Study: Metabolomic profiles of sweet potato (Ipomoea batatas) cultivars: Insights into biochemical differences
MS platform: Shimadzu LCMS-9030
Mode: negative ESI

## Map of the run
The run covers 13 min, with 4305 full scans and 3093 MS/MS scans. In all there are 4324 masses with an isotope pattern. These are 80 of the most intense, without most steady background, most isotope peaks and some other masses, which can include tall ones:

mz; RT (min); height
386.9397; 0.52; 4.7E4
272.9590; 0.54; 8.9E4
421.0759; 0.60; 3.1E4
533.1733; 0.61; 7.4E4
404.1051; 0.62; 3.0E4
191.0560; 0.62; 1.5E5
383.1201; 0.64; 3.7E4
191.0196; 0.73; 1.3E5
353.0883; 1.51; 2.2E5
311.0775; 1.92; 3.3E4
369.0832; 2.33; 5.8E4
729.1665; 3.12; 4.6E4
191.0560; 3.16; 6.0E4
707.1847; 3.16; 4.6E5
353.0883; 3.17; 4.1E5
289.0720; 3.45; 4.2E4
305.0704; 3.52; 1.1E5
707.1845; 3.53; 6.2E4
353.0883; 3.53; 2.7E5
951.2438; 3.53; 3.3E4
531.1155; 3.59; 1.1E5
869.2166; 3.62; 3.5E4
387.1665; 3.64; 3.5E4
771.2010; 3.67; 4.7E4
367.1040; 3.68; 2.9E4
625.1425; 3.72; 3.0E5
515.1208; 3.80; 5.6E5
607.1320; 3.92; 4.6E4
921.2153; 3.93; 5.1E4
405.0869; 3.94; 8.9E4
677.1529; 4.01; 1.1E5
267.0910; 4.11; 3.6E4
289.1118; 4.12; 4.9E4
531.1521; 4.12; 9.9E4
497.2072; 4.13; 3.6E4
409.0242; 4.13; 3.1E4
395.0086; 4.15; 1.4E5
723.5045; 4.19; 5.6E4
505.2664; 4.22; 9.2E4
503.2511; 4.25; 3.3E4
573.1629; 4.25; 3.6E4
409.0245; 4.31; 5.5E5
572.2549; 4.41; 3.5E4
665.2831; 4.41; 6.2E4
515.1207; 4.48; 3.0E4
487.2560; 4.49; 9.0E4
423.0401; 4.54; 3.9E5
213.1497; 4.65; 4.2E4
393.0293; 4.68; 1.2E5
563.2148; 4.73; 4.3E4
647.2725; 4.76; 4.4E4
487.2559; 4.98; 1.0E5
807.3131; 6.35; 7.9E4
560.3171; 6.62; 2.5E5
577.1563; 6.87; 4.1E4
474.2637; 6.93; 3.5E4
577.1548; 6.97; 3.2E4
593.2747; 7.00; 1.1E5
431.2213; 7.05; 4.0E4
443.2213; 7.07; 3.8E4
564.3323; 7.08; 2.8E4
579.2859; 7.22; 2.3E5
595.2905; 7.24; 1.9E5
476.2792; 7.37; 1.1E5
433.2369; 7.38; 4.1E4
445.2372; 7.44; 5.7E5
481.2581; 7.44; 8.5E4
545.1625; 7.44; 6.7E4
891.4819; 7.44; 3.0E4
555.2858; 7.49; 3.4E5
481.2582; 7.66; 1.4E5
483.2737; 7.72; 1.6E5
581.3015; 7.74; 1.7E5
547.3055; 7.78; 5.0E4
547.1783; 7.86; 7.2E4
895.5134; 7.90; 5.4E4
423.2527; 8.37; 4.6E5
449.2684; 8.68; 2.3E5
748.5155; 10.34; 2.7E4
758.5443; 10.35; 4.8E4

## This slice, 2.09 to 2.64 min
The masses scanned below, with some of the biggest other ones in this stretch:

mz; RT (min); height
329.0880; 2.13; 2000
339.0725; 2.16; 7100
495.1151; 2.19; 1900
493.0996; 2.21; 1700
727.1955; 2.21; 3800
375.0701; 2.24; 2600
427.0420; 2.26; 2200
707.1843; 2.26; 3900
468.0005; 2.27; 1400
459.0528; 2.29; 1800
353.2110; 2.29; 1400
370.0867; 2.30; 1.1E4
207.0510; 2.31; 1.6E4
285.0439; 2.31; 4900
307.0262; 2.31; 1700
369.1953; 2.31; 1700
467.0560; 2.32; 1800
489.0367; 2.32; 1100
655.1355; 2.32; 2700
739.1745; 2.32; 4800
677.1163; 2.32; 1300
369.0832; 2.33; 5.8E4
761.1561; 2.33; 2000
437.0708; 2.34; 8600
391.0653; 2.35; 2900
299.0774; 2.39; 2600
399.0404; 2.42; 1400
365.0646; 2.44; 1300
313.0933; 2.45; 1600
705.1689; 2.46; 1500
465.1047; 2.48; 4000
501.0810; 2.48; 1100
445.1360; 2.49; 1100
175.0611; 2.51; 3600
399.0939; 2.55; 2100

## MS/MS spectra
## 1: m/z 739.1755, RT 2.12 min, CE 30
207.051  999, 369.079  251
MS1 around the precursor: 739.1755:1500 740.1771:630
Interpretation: Ion formula probably C32H35O20-. Another ion of the same compound would help confirm this.
Peaks:
  m/z 207.051 C7H11O7-

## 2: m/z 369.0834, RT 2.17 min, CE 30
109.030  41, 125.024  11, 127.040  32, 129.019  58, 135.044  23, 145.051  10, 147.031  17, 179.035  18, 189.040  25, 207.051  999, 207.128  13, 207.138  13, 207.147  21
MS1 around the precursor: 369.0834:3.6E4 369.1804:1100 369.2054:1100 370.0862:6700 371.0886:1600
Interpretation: Ion C16H17O10-, likely [M-H]- of C16H18O10; structure open.
Peaks:
  m/z 207.051 C7H11O7-
  m/z 129.019 C5H5O4-
  m/z 109.030 C6H5O2-
Candidates for C16H18O10 [M-H]-, with the chance of each:
  O=C(C=Cc1ccc(O)c(O)c1)OC1CC(O)(C(=O)O)C(O)C(O)C1O 13%
  O=C(C=Cc1ccc(O)c(O)c1)OC1C(O)C(O)CC(O)(C(=O)O)C1O (in silico) 6%
  none of these 81%

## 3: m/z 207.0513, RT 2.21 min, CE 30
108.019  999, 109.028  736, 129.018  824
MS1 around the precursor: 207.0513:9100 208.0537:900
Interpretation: Appears at about the same time as scan 2, which has this ion among its fragments, so it may be a piece broken off in the ion source. Without that clue: Ion formula C7H11O7-; adduct and structure open. A better scan would help confirm this. Much of the strong signal is not assigned to this ion.

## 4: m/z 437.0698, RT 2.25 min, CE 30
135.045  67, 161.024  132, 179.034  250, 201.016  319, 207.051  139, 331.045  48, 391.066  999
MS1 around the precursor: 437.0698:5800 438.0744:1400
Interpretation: Elutes with scan 2, and the two masses fit one molecule, C16H18O10, as [M-H]- there and [M-H+HCOONa]- here. So this ion is probably C17H18NaO12-.

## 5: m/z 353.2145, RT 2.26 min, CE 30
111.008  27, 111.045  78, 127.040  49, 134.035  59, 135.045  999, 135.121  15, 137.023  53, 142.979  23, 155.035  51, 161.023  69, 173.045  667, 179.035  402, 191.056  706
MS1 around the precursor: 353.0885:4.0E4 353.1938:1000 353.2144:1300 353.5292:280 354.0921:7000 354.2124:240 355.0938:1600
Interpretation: Unassigned. The spectrum may be mixed.

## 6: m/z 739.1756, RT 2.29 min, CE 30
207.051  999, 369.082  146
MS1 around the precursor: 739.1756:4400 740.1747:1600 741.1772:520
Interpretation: Comes out with scan 2, and together they fit one molecule, C16H18O10, as [M-H]- there and [2M-H]- here. The ion is then C32H35O20-.
Peaks:
  m/z 369.082 C16H17O10-
  m/z 207.051 C7H11O7-

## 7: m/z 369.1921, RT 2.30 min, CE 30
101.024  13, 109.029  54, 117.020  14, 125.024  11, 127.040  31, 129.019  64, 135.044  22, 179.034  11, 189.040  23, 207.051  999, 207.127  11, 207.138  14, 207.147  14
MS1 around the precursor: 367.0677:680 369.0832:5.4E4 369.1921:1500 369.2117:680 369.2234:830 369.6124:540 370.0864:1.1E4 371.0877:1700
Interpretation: Formula candidates: C19H29O7-, score 0.90. Top candidate: [M-H]- of C19H30O7. If C19H29O7-: fragment formulas: 207.051 C7H11O7-, 129.019 C5H5O4-, 109.029 C6H5O2-. The spectrum may be mixed.

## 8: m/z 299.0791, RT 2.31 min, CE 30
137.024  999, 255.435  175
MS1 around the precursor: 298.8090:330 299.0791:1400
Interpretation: Ion C13H15O8-, likely [M-H]- of C13H16O8; structure open. A better scan would help confirm this.
Peaks:
  m/z 137.024 C7H5O3-
Candidates for C13H16O8 [M-H]-, with the chance of each:
  glucosyl salicylate, O=C(OC1OC(CO)C(O)C(O)C1O)c1ccccc1O 10%
  O=C(O)c1cccc(OC2OC(CO)C(O)C(O)C2O)c1 3%
  1-(4-Hydroxybenzoyl)glucose, O=C(OC1OC(CO)C(O)C(O)C1O)c1ccc(O)cc1 3%
  none of these 84%

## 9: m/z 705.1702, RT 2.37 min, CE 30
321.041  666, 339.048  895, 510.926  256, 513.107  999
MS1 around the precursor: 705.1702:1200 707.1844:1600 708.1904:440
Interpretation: Ion formula probably C32H33O18-. A better scan would help confirm this.
Peaks:
  m/z 513.107 C18H25O17-
Candidates for C32H34O18 [M-H]-, with the chance of each:
  O=C(OC1CC(O)(C(=O)O)CC(O)C1O)C1=Cc2cc(O)c(O)cc2C(c2ccc(O)c(O)c2)C1C(=O)OC1CC(O)(C(=O)O)CC(O)C1O 25%
  none of these 75%

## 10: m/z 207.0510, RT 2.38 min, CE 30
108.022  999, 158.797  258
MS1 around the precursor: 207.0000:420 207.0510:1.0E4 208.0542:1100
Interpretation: This mass peaks at the same time as that of scan 2, which has this ion among its fragments, so it may be a piece broken off in the ion source. From this scan alone: Ion formula C7H11O7-; adduct and structure open. Possibly formed in the source.
Peaks:
  m/z 108.022 C6H4O2-•

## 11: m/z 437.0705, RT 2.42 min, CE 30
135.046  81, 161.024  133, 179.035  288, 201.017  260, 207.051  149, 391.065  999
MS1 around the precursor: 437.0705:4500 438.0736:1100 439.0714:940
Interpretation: This mass peaks at the same time as that of scan 2, and the two masses fit one molecule, C16H18O10, as [M-H]- there and [M-H+HCOONa]- here. The ion is then C17H18NaO12-.
Peaks:
  m/z 391.065 C16H16NaO10-
  m/z 207.051 C7H11O7-
  m/z 201.017 C9H6NaO4-
  m/z 179.035 C9H7O4-
  m/z 161.024 C9H5O3-

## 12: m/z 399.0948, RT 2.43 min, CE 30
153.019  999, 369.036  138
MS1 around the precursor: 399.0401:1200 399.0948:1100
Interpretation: Ion formula C17H19O11-; adduct and structure open. A better scan would help confirm this. The spectrum may be mixed.
Peaks:
  m/z 153.019 C7H5O4-

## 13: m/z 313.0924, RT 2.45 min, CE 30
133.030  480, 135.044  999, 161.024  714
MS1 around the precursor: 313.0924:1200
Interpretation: Ion C14H17O8-, likely [M-H]- of C14H18O8; structure open. A better scan would help confirm this.
Peaks:
  m/z 161.024 C9H5O3-
  m/z 135.044 C8H7O2-
  m/z 133.030 C8H5O2-

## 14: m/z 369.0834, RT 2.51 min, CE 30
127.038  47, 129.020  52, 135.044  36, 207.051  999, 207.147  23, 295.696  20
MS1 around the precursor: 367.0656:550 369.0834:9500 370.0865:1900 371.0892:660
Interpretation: Ion C16H17O10-, likely [M-H]- of C16H18O10; structure open.
Peaks:
  m/z 207.051 C7H11O7-
  m/z 129.020 C5H5O4-
Candidates for C16H18O10 [M-H]-, with the chance of each:
  O=C(C=Cc1ccc(O)c(O)c1)OC1CC(O)(C(=O)O)C(O)C(O)C1O 13%
  O=C(C=Cc1ccc(O)c(O)c1)OC1C(O)C(O)CC(O)(C(=O)O)C1O (in silico) 6%
  none of these 81%

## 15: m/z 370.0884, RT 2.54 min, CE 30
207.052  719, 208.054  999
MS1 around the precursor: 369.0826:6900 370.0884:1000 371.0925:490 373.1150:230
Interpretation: Ion formula probably C16H17O10-. What was isolated is the M+1 isotope of that ion.

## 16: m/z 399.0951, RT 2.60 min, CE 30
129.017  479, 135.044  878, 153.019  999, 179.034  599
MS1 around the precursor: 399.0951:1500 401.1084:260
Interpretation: Ion formula probably C17H19O11-.
Peaks:
  m/z 179.034 C9H7O4-
  m/z 153.019 C7H5O4-
  m/z 135.044 C8H7O2-

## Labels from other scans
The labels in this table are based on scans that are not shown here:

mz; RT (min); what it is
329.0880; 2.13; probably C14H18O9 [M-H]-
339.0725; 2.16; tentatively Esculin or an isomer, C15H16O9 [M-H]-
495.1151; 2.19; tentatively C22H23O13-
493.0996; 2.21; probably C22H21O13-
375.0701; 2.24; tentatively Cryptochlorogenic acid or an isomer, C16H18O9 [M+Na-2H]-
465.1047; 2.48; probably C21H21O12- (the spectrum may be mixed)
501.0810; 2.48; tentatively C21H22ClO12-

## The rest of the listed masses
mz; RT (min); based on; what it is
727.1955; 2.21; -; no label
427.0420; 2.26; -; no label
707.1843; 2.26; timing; probably [2M-H]- of the molecule that gives 375.0701 (tentatively Cryptochlorogenic acid or an isomer)
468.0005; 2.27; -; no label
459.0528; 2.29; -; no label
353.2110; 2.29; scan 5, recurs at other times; no label (perhaps background, or a peak's tail)
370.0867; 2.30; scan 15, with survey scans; probably an isotope peak of 369.0832
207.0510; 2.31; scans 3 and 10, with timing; C7H11O7-, probably an in-source fragment of the molecule that gives 369.0832 (C16H18O10)
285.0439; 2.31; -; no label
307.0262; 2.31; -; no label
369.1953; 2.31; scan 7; no label
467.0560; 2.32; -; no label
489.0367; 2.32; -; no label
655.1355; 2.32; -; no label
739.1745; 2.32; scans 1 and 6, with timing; probably [2M-H]- of the molecule that gives 369.0832 (C16H18O10)
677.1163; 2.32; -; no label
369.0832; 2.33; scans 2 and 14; probably C16H18O10 [M-H]-
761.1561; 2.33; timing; probably [2M+Na-2H]- of the molecule that gives 369.0832 (C16H18O10)
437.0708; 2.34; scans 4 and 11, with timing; probably [M-H+HCOONa]- of the molecule that gives 369.0832 (C16H18O10)
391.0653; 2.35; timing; probably [M+Na-2H]- of the molecule that gives 369.0832 (C16H18O10)
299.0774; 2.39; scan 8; probably C13H16O8 [M-H]-
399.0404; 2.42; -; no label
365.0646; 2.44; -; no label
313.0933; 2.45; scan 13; probably C14H18O8 [M-H]-
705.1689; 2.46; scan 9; tentatively C32H33O18-
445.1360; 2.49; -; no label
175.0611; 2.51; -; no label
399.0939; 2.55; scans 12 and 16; probably C17H19O11- (the spectrum may be mixed)

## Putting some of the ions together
- At 2.24 min, 2 masses probably come from one molecule, tentatively Cryptochlorogenic acid or an isomer (C16H18O9): 375.0701 [M+Na-2H]- and 707.1843 [2M-H]-.
- At 2.33 min, 6 masses probably come from one molecule, C16H18O10: 369.0832 [M-H]-, 391.0653 [M+Na-2H]-, 437.0708 [M-H+HCOONa]-, 739.1745 [2M-H]-, 761.1561 [2M+Na-2H]- and 207.0510 fragment.